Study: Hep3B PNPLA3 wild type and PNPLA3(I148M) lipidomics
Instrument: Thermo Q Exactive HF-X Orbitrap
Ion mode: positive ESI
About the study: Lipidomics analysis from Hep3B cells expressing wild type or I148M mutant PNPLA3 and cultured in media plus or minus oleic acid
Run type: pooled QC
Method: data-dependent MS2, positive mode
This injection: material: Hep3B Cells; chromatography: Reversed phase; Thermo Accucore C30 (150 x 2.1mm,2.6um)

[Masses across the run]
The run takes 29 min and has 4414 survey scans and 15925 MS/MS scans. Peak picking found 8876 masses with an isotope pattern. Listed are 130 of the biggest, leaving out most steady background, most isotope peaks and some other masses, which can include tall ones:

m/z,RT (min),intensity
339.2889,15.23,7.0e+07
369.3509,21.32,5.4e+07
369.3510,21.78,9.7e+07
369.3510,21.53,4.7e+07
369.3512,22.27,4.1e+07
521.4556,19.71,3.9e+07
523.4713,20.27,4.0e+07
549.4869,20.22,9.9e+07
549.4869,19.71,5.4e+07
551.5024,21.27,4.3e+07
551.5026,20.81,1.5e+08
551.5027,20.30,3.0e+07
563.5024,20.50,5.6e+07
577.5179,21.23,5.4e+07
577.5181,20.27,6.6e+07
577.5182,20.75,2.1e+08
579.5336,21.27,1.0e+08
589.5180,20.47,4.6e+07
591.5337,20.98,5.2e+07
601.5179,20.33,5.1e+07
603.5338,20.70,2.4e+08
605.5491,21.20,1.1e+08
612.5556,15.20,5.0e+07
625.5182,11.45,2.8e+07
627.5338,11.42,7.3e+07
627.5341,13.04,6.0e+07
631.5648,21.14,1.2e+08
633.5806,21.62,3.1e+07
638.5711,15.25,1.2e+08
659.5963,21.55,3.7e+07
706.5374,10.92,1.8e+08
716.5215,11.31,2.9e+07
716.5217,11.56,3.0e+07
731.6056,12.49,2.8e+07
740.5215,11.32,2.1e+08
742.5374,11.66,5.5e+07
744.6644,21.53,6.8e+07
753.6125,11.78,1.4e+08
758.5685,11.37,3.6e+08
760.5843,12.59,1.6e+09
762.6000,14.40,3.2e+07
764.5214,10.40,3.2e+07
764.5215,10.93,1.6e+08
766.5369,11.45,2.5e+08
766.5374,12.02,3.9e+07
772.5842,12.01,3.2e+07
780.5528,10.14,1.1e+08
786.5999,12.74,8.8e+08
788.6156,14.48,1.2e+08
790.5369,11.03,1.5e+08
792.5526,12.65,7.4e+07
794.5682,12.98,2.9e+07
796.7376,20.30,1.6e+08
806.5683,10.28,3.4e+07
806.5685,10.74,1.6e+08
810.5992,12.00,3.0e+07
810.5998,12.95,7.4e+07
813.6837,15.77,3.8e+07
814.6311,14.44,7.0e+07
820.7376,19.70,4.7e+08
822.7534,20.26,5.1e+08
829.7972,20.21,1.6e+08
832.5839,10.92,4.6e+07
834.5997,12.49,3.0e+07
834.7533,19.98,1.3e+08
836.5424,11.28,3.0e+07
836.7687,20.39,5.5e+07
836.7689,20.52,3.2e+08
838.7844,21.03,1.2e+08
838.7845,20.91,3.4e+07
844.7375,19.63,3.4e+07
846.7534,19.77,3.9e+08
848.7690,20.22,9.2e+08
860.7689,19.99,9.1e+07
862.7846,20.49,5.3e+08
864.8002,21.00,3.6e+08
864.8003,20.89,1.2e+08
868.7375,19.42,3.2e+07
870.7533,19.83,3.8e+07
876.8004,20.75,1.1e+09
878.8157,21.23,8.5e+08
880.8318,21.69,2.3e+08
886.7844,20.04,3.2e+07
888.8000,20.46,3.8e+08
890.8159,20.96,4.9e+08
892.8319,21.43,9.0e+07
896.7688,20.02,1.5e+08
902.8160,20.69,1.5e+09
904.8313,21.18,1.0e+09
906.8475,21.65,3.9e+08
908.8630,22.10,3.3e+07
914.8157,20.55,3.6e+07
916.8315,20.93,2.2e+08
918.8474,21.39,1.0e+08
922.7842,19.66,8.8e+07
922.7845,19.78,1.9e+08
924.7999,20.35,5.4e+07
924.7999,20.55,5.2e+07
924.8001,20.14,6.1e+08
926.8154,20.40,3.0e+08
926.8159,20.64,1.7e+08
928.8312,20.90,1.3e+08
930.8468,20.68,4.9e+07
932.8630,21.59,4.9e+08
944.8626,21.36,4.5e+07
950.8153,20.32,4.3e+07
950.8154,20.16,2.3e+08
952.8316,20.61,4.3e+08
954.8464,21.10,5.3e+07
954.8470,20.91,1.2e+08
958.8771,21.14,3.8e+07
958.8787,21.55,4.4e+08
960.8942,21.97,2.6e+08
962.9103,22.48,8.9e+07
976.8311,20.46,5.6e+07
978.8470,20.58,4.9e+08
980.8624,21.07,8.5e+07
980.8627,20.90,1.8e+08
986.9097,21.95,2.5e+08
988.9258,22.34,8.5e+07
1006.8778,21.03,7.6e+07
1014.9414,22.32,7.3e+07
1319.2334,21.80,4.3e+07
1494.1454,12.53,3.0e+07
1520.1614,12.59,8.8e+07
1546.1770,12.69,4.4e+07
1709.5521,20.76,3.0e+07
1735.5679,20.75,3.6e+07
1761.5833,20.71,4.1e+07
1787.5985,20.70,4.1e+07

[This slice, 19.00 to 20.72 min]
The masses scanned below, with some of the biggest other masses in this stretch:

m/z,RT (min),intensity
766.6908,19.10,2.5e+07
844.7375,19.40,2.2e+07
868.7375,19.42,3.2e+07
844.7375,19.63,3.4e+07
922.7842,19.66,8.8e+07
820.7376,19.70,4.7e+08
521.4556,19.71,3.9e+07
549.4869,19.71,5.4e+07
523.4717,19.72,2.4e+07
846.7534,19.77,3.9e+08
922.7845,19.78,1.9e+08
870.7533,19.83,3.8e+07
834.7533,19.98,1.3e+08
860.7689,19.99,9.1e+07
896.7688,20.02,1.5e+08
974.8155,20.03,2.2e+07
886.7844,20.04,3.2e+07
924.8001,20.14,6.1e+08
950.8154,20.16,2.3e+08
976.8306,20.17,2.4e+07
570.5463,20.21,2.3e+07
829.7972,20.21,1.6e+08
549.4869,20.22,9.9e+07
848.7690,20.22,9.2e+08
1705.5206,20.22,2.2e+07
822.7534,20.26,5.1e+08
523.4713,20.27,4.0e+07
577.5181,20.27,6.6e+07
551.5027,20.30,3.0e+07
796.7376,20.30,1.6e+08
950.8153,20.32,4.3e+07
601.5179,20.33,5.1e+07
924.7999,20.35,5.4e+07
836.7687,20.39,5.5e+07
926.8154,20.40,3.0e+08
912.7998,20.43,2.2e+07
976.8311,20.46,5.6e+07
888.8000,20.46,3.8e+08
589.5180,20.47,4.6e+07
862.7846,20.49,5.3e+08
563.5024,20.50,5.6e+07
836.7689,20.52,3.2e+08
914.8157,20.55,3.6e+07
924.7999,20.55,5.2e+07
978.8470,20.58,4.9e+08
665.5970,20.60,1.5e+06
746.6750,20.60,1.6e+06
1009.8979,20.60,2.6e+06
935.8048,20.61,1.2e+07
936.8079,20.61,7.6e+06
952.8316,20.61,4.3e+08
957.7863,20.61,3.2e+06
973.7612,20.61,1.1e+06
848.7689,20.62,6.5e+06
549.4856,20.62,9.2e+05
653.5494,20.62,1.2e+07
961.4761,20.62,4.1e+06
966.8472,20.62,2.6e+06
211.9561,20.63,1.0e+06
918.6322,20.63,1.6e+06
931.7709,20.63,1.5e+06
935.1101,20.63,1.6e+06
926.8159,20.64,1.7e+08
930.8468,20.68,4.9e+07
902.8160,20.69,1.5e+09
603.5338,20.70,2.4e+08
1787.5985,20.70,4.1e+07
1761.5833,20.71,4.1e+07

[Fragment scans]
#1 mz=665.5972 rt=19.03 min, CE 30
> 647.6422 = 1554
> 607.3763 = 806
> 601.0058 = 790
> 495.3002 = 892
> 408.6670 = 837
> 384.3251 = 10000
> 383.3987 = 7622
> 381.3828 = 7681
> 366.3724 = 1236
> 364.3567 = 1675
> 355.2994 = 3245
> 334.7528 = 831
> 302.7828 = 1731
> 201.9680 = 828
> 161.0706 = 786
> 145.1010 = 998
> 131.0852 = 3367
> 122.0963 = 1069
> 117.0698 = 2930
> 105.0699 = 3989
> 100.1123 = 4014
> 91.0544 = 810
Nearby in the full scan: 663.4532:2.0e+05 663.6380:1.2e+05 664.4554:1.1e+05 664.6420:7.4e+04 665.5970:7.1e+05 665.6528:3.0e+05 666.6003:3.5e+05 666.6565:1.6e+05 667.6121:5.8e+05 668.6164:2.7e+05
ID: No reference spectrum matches. Formula: undetermined.

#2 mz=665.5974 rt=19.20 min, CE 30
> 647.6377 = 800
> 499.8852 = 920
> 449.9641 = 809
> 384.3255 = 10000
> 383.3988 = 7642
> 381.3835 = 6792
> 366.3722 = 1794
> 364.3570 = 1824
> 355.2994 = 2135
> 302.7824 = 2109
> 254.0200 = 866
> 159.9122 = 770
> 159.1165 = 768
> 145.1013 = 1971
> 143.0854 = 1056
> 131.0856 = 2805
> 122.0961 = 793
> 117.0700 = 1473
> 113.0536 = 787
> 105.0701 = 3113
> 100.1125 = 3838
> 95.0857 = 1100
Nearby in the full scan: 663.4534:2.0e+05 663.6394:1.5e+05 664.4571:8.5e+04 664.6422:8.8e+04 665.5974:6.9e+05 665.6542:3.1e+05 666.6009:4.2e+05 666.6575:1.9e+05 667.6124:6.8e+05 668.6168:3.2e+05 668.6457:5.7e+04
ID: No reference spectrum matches. Formula: undetermined.

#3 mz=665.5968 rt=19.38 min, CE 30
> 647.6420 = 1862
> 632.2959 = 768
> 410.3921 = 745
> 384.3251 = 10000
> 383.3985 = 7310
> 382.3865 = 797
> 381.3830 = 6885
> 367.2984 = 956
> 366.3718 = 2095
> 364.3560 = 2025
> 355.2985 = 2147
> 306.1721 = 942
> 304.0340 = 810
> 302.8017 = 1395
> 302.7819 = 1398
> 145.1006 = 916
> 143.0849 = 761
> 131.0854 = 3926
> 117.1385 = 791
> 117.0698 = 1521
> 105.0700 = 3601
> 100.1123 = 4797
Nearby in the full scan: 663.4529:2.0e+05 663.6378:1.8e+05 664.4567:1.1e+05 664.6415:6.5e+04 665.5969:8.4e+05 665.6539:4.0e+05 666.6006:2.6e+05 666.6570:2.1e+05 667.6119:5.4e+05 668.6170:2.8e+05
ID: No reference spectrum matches. Formula: undetermined.

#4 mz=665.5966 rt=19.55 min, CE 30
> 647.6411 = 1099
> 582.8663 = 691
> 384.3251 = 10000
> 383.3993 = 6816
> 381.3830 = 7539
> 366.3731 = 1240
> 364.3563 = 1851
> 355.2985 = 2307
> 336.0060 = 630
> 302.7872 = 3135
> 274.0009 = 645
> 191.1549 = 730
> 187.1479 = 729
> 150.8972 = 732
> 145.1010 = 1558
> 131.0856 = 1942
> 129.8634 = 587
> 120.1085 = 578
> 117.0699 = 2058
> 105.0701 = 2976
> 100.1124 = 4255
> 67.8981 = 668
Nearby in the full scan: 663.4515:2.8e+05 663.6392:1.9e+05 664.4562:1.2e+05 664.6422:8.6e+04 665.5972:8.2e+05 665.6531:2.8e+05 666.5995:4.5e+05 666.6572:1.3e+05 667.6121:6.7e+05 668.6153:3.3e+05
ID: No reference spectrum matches. Formula: undetermined.

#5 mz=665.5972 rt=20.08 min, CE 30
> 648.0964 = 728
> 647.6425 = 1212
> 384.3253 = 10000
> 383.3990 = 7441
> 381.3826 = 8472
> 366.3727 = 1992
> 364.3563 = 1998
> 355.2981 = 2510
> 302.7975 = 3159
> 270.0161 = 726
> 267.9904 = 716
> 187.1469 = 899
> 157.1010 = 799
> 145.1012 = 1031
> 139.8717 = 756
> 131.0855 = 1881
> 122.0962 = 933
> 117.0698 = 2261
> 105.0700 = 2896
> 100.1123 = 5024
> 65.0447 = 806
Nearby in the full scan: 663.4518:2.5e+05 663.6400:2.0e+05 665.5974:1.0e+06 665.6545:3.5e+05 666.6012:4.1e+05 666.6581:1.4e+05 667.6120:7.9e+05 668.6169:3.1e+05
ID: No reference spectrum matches. Formula: undetermined.

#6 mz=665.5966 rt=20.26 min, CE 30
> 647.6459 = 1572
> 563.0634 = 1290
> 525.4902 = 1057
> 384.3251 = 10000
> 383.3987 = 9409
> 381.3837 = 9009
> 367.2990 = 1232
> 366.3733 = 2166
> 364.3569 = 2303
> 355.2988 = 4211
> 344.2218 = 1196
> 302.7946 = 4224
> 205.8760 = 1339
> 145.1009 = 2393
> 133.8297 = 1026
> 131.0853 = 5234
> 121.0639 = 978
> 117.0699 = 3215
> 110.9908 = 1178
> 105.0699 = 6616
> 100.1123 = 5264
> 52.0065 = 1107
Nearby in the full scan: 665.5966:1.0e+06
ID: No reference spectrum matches. Formula: undetermined.

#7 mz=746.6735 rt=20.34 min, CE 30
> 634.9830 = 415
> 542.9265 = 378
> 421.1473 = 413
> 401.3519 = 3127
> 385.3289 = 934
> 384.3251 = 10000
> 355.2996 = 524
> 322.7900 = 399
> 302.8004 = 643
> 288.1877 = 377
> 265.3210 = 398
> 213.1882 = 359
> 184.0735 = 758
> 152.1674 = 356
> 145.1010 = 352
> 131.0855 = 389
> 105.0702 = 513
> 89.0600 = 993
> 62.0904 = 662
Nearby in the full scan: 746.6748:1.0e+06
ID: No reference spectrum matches. Formula: undetermined.

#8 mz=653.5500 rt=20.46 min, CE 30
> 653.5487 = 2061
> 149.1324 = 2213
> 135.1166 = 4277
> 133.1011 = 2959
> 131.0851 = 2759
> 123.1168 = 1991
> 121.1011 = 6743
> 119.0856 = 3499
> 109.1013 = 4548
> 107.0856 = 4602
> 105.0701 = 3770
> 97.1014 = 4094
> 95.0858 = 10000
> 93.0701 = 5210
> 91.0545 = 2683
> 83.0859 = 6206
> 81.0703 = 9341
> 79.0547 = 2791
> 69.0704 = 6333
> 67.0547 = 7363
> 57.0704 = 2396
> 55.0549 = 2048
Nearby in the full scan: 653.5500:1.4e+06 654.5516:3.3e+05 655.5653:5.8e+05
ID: C43H73O4+; most likely C43H74O5 as [M+H-H2O]+. No structure assigned. Confidence 0.86. Class: Glycerolipids.
Peaks: 55.0549 C4H7+; 57.0704 C4H9+; 67.0547 C5H7+; 69.0704 C5H9+; 79.0547 C6H7+; 81.0703 C6H9+; 83.0859 C6H11+; 91.0545 C7H7+; 93.0701 C7H9+; 95.0858 C7H11+; 97.1014 C7H13+; 105.0701 C8H9+; 107.0856 C8H11+; 109.1013 C8H13+; 119.0856 C9H11+; 121.1011 C9H13+; 123.1168 C9H15+; 131.0851 C10H11+; 133.1011 C10H13+; 135.1166 C10H15+; 149.1324 C11H17+; 653.5487 precursor

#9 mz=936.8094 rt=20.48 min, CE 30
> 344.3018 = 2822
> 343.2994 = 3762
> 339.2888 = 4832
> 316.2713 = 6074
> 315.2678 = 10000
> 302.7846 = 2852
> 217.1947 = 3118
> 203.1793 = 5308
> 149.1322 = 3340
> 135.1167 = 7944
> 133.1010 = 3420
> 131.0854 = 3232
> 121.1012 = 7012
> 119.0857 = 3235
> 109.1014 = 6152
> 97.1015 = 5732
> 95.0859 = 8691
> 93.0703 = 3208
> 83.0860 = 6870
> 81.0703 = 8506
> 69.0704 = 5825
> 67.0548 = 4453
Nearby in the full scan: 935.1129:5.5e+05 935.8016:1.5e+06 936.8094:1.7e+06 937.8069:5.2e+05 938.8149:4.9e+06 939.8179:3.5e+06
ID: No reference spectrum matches. Formula: undetermined.

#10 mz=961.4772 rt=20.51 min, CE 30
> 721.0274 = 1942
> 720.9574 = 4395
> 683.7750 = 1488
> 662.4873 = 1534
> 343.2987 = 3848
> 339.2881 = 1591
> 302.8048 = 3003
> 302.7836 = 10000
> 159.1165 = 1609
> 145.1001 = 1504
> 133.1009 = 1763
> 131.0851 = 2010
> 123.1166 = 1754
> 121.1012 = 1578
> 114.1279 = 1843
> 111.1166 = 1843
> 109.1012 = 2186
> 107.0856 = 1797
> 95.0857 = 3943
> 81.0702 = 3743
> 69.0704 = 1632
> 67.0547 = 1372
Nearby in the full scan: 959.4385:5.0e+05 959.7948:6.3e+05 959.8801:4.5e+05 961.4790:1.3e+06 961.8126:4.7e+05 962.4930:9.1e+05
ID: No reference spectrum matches. Formula: undetermined.

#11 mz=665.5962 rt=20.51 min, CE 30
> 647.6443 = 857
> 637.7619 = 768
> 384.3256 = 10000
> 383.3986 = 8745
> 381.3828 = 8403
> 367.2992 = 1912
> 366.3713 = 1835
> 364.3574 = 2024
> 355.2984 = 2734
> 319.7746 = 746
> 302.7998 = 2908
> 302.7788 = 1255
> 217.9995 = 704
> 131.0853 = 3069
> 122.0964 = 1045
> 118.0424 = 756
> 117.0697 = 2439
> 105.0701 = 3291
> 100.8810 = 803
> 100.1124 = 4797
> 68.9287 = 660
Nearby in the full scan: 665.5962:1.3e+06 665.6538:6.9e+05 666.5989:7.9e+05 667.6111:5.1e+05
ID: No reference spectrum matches. Formula: undetermined.

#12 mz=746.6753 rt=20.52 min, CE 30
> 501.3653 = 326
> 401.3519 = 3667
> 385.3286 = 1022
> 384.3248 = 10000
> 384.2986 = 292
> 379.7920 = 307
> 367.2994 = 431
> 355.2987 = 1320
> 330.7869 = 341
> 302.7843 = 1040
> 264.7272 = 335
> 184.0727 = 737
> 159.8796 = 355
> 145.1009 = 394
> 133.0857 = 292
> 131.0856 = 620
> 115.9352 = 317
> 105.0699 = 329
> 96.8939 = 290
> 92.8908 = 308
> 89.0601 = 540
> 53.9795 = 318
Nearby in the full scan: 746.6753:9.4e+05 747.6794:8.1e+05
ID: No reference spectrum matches. Formula: undetermined.

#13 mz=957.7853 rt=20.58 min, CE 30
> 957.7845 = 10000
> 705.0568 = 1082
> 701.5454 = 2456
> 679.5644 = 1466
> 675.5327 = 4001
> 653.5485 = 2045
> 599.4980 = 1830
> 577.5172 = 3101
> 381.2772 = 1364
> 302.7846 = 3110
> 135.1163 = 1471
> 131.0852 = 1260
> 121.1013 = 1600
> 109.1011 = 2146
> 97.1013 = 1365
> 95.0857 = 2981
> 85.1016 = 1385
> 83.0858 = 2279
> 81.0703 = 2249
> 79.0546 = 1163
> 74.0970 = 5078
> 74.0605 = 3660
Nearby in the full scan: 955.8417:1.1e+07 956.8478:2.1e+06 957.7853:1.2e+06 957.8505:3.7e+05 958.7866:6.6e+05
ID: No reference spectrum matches. Formula: undetermined.

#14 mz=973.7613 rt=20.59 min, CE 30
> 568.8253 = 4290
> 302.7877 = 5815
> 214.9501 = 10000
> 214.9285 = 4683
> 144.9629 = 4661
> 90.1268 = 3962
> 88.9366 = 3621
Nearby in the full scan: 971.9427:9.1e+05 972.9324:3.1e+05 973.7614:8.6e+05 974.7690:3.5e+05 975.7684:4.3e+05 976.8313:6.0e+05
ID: Ion formula C61H106KO6+; adduct and structure open. Another ion of the same compound would help confirm this. Some main peaks are unassigned, so the spectrum may be mixed.

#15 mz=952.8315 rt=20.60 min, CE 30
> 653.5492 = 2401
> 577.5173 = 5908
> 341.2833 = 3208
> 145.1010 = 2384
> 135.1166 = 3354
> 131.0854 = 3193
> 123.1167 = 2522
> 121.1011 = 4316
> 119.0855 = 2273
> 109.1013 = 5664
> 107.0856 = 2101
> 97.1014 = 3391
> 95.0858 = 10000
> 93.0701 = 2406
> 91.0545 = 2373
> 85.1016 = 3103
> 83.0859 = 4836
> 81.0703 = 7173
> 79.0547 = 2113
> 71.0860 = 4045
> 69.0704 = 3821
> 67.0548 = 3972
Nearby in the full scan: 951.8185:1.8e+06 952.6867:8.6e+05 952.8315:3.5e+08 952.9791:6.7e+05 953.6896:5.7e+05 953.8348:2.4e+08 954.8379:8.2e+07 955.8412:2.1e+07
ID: Comes out with scan 14, and together they fit one molecule, C61H106O6, as [M+K]+ there and [M+NH4]+ here. [M+NH4]+ of TG 58:6, C61H106O6 (rule-based lipid annotation).
Peaks: 67.0548 C5H7+; 69.0704 C5H9+; 71.0860 C5H11+; 79.0547 C6H7+; 81.0703 C6H9+; 83.0859 C6H11+; 85.1016 C6H13+; 91.0545 C7H7+; 93.0701 C7H9+; 95.0858 C7H11+; 97.1014 C7H13+; 107.0856 C8H11+; 109.1013 C8H13+; 119.0855 C9H11+; 121.1011 C9H13+; 123.1167 C9H15+; 131.0854 C10H11+; 135.1166 C10H15+; 145.1010 C11H13+

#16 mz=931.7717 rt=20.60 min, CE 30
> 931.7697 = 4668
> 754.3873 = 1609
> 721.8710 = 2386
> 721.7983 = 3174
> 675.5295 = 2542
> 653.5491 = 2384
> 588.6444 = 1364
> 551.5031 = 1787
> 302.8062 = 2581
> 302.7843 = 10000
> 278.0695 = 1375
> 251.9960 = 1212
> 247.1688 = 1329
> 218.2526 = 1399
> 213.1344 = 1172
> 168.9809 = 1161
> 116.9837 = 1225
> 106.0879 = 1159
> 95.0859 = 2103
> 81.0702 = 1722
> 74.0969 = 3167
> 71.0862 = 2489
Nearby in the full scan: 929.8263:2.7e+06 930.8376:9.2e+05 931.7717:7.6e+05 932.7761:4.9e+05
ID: Ion formula C59H104NaO6+; adduct and structure open. Another ion of the same compound would help confirm this. Some main peaks are unassigned, so the spectrum may be mixed.

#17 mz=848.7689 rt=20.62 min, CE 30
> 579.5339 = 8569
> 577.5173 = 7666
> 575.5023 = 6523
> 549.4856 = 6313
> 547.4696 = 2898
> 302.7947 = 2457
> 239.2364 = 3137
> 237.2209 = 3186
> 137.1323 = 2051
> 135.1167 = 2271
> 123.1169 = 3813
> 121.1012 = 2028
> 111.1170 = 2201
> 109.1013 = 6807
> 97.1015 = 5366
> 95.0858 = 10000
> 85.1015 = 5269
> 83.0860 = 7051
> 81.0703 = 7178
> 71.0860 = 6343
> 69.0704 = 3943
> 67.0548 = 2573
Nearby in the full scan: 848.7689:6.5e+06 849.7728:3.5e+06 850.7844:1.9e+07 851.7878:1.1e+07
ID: triacylglycerol; TG 50:2; C53H98O6; [M+NH4]+. Only the total of carbons and double bonds is known.
Peaks: 67.0548 C5H7+; 69.0704 C5H9+; 71.0860 C5H11+; 81.0703 C6H9+; 83.0860 C6H11+; 85.1015 C6H13+; 95.0858 C7H11+; 97.1015 C7H13+; 109.1013 C8H13+; 111.1170 C8H15+; 121.1012 C9H13+; 123.1169 C9H15+; 135.1167 C10H15+; 137.1323 C10H17+; 237.2209 C16H29O+

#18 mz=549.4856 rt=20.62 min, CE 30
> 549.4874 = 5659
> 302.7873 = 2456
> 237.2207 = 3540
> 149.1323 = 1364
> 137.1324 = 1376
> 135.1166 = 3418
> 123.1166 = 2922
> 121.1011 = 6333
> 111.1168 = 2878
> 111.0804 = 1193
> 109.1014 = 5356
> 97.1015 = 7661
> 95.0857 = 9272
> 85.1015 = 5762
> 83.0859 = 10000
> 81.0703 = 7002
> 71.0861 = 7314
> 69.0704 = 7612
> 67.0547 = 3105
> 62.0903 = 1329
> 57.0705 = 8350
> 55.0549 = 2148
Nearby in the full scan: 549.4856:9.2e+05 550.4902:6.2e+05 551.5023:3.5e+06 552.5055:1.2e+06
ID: Ion formula C35H65O4+; adduct and structure open. Confidence 0.97.
Peaks: 55.0549 C4H7+; 57.0705 C4H9+; 67.0547 C5H7+; 69.0704 C5H9+; 71.0861 C5H11+; 81.0703 C6H9+; 83.0859 C6H11+; 85.1015 C6H13+; 95.0857 C7H11+; 97.1015 C7H13+; 109.1014 C8H13+; 111.0804 C7H11O+; 111.1168 C8H15+; 121.1011 C9H13+; 123.1166 C9H15+; 135.1166 C10H15+; 137.1324 C10H17+; 149.1323 C11H17+; 549.4874 precursor

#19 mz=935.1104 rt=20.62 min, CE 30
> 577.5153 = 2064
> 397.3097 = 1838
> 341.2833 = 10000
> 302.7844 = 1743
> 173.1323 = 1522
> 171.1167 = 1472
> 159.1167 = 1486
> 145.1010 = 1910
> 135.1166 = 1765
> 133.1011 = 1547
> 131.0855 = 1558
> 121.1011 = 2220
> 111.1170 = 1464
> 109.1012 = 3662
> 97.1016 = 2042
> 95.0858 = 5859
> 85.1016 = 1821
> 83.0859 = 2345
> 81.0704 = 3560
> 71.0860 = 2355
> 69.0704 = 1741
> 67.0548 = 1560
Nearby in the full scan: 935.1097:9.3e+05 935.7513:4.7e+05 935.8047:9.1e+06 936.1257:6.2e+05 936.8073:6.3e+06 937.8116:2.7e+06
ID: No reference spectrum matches. Formula: undetermined.

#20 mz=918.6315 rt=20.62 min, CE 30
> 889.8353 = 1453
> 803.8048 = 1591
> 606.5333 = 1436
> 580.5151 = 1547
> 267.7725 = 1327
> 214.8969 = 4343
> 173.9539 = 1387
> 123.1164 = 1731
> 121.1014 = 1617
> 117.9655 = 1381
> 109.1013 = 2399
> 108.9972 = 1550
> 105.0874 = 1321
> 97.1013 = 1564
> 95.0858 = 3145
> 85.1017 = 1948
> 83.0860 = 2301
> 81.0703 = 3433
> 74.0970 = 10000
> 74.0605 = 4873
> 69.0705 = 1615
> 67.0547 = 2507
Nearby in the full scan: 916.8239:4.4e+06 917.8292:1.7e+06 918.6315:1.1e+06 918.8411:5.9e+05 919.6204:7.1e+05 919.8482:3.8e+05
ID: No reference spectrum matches. Formula: undetermined.

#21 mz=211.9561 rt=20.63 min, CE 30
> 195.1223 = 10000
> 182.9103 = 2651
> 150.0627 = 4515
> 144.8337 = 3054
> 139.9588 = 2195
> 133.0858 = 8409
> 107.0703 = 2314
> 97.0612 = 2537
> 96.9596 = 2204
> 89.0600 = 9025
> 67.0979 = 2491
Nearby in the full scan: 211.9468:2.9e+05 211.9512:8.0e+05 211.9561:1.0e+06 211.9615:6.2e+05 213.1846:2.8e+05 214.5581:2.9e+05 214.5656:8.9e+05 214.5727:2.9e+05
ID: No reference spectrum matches. Formula: undetermined. The spectrum may be mixed.

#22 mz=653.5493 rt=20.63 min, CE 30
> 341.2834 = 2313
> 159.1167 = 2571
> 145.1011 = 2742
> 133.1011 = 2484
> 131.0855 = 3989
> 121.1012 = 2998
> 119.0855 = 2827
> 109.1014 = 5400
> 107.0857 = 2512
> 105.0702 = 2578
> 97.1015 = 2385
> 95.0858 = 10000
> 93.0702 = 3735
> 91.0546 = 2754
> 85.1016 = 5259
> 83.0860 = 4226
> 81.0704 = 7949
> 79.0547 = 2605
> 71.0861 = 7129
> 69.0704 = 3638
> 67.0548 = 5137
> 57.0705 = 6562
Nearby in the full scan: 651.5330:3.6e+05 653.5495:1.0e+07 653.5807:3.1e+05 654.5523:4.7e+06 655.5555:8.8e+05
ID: Ion formula C43H73O4+; adduct and structure open. Confidence 0.91. Class: Glycerolipids.
Peaks: 57.0705 C4H9+; 67.0548 C5H7+; 69.0704 C5H9+; 71.0861 C5H11+; 79.0547 C6H7+; 81.0704 C6H9+; 83.0860 C6H11+; 85.1016 C6H13+; 91.0546 C7H7+; 93.0702 C7H9+; 95.0858 C7H11+; 97.1015 C7H13+; 105.0702 C8H9+; 107.0857 C8H11+; 109.1014 C8H13+; 119.0855 C9H11+; 121.1012 C9H13+; 131.0855 C10H11+; 133.1011 C10H13+; 145.1011 C11H13+; 159.1167 C12H15+

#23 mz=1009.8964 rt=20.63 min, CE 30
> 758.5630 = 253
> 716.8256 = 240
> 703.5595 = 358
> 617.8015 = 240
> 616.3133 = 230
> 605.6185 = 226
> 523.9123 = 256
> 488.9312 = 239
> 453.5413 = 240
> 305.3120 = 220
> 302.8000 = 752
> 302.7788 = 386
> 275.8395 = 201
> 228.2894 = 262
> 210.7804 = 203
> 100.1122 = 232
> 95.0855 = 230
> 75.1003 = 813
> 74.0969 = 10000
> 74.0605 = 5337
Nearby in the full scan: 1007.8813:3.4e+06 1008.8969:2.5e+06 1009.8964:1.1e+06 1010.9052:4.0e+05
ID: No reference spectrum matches. Formula: undetermined.

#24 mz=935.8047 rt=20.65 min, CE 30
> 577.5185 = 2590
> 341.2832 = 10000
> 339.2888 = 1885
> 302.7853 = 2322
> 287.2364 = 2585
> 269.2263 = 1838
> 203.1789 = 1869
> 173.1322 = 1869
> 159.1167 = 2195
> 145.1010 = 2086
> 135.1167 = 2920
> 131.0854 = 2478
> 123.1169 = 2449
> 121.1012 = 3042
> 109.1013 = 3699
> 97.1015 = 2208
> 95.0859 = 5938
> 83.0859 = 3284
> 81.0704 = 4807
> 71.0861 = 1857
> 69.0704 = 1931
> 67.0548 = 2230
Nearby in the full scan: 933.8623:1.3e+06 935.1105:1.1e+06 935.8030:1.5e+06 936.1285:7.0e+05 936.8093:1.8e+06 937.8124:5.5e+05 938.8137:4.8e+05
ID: Appears at about the same time as scan 15, and the two masses fit one molecule, C61H106O6, as [M+NH4]+ there and [M+H]+ here. The ion is then C61H107O6+.
Peaks: 67.0548 C5H7+; 69.0704 C5H9+; 71.0861 C5H11+; 81.0704 C6H9+; 83.0859 C6H11+; 95.0859 C7H11+; 97.1015 C7H13+; 109.1013 C8H13+; 121.1012 C9H13+; 123.1169 C9H15+; 131.0854 C10H11+; 135.1167 C10H15+; 145.1010 C11H13+; 159.1167 C12H15+; 173.1322 C13H17+; 203.1789 C15H23+; 269.2263 C20H29+

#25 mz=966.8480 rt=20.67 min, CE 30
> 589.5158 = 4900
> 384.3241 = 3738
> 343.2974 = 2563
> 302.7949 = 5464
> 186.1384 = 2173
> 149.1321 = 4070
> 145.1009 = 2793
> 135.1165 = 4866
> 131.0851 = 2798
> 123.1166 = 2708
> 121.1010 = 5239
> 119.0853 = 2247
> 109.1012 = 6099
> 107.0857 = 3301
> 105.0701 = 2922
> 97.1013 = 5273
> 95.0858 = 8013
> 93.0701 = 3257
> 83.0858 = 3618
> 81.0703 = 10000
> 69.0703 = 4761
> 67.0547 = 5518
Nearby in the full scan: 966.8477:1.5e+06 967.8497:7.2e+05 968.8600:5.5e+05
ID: Tentative composition C62H112NO6+.
Peaks: 67.0547 C5H7+; 69.0703 C5H9+; 81.0703 C6H9+; 83.0858 C6H11+; 93.0701 C7H9+; 95.0858 C7H11+; 97.1013 C7H13+; 105.0701 C8H9+; 107.0857 C8H11+; 109.1012 C8H13+; 119.0853 C9H11+; 121.1010 C9H13+; 123.1166 C9H15+; 131.0851 C10H11+; 135.1165 C10H15+; 145.1009 C11H13+; 149.1321 C11H17+

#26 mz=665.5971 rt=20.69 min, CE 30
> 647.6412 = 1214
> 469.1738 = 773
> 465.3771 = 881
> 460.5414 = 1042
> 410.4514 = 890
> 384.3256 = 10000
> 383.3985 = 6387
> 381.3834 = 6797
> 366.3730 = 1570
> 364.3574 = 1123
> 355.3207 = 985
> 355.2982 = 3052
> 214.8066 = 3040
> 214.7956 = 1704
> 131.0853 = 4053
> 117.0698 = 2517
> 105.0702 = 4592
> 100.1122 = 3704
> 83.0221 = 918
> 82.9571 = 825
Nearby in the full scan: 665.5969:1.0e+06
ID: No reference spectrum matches. Formula: undetermined.

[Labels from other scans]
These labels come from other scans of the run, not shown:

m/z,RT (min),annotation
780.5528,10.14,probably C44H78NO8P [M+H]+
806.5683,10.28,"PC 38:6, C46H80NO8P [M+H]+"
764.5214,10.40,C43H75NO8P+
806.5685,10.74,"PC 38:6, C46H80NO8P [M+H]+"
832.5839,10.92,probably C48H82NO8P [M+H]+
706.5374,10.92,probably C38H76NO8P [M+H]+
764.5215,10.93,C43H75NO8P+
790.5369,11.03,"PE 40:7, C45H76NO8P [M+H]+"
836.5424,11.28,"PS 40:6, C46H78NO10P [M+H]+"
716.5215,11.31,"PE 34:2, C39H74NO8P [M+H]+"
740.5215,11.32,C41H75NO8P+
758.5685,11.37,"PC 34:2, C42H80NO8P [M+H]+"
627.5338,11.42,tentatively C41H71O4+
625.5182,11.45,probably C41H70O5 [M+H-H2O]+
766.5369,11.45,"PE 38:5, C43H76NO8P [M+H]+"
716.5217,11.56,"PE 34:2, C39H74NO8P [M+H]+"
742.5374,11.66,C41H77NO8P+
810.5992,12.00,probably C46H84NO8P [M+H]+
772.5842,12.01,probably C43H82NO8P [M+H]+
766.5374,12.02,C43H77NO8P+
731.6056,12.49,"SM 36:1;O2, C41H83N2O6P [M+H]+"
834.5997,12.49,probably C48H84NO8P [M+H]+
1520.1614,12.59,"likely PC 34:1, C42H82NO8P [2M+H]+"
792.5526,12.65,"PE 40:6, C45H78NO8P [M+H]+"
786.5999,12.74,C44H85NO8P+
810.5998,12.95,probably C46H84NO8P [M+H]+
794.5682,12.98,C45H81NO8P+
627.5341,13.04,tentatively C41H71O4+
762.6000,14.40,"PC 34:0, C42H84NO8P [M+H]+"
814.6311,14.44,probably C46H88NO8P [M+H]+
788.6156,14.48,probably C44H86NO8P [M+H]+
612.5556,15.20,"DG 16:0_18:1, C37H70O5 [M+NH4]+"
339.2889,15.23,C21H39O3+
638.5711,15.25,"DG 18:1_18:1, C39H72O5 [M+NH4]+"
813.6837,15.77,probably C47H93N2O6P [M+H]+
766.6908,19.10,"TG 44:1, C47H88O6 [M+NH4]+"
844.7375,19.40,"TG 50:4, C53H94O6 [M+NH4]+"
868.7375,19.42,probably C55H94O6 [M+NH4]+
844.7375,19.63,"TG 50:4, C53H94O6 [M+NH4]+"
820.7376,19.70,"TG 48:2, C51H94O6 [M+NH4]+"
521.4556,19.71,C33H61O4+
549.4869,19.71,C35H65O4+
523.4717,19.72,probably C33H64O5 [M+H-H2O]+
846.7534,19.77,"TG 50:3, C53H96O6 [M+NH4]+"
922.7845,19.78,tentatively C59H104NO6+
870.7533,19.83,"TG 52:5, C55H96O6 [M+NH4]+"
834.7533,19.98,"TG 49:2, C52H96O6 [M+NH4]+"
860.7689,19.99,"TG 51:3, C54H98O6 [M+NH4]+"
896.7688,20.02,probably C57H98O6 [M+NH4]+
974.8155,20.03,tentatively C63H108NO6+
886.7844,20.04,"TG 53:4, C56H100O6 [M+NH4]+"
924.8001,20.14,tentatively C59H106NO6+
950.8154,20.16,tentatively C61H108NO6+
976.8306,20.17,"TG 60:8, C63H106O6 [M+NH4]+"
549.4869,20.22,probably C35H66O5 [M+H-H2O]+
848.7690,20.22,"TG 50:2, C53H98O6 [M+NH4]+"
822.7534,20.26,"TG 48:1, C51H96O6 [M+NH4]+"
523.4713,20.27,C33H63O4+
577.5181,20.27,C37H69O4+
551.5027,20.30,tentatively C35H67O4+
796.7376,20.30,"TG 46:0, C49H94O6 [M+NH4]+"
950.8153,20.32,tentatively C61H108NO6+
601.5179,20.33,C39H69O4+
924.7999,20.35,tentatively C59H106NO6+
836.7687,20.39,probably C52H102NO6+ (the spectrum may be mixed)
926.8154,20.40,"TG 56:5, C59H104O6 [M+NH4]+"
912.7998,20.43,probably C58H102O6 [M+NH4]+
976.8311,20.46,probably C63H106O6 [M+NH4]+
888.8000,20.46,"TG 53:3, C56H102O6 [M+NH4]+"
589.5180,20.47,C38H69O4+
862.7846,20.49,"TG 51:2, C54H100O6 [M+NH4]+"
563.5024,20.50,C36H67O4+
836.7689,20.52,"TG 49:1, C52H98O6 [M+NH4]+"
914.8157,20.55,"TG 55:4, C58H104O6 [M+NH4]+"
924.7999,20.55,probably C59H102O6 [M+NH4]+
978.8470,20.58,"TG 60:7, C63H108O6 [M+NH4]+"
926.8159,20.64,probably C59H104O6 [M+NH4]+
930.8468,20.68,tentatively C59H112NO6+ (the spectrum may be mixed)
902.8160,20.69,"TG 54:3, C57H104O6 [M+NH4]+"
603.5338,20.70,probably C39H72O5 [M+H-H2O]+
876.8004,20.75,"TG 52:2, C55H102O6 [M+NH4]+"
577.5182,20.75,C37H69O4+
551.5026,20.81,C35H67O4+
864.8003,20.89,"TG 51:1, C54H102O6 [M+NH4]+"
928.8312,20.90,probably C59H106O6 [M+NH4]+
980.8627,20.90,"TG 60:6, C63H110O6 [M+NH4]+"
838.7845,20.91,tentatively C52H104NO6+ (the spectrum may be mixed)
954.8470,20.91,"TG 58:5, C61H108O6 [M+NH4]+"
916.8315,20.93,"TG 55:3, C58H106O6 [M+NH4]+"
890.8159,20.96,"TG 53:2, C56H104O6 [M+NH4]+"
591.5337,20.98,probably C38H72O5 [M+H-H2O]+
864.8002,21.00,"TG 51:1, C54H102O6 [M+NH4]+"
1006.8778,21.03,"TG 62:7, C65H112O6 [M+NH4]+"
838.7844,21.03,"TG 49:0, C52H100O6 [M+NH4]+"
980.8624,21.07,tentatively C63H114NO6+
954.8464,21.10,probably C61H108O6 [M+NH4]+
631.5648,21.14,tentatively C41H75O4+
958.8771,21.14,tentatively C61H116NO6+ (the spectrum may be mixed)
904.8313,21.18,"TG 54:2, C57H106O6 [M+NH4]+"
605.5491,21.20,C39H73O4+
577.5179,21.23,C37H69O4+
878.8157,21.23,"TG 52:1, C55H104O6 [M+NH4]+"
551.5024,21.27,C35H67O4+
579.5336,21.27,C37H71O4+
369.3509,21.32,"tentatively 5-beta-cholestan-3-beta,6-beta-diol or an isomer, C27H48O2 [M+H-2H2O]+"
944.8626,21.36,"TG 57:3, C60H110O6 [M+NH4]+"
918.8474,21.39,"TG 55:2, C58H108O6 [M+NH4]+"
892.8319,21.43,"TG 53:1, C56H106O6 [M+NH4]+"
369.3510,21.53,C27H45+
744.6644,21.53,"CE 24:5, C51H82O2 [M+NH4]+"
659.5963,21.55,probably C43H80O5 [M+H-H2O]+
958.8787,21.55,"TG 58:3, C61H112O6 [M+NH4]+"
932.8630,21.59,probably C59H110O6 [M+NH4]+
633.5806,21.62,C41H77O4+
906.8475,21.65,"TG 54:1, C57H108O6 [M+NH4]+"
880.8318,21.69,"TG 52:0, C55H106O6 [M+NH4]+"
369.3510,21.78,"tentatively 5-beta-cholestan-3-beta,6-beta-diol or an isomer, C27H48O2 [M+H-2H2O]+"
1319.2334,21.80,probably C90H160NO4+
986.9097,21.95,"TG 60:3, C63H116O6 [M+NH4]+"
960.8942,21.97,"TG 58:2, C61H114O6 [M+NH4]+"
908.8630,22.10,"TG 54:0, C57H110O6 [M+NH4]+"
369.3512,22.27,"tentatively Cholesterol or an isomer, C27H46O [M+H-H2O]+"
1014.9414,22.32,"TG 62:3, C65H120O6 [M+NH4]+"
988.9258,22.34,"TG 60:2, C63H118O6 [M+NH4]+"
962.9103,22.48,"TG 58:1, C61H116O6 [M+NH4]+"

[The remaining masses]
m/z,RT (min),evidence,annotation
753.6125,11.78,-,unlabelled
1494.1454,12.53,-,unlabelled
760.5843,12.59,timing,probably [M+H]+ of the molecule that gives 1520.1614 (likely PC 34:1)
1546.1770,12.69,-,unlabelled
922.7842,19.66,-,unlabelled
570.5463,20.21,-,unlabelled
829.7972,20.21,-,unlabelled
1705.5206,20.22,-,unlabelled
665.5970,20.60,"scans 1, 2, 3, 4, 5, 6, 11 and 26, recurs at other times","unlabelled (perhaps background, or a peak's tail)"
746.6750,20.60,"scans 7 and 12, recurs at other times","unlabelled (perhaps background, or a peak's tail)"
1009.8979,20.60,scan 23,unlabelled
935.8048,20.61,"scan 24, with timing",probably [M+H]+ of the molecule that gives 952.8316 (TG 58:6)
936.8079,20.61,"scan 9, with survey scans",probably an isotope peak of 935.8048
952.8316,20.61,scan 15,"TG 58:6, C61H106O6 [M+NH4]+"
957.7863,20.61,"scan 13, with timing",probably [M+Na]+ of the molecule that gives 952.8316 (TG 58:6)
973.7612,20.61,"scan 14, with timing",probably [M+K]+ of the molecule that gives 952.8316 (TG 58:6)
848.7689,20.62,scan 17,"TG 50:2, C53H98O6 [M+NH4]+"
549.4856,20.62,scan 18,C35H65O4+
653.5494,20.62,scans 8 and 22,probably C43H74O5 [M+H-H2O]+
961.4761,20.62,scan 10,unlabelled
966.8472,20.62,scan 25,tentatively C62H112NO6+
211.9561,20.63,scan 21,unlabelled
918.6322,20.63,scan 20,unlabelled
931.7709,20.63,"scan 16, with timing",probably [M+Na]+ of the molecule that gives 926.8159 (C59H104O6)
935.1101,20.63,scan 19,unlabelled
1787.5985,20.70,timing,probably [2M+NH4]+ of the molecule that gives 902.8160 (TG 54:3)
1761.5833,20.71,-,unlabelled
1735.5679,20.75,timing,probably [2M+NH4]+ of the molecule that gives 876.8004 (TG 52:2)
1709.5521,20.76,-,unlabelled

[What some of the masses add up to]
- At 12.59 min, 2 masses probably come from one molecule, likely PC 34:1 (C42H82NO8P): 1520.1614 [2M+H]+ and 760.5843 [M+H]+.
- At 20.61 min, 4 masses probably come from one molecule, TG 58:6 (C61H106O6): 952.8316 [M+NH4]+, 935.8048 [M+H]+, 957.7863 [M+Na]+ and 973.7612 [M+K]+.
- At 20.64 min, 2 masses probably come from one molecule, C59H104O6: 926.8159 [M+NH4]+ and 931.7709 [M+Na]+.
- At 20.69 min, 2 masses probably come from one molecule, TG 54:3 (C57H104O6): 902.8160 [M+NH4]+ and 1787.5985 [2M+NH4]+.
- At 20.75 min, 2 masses probably come from one molecule, TG 52:2 (C55H102O6): 876.8004 [M+NH4]+ and 1735.5679 [2M+NH4]+.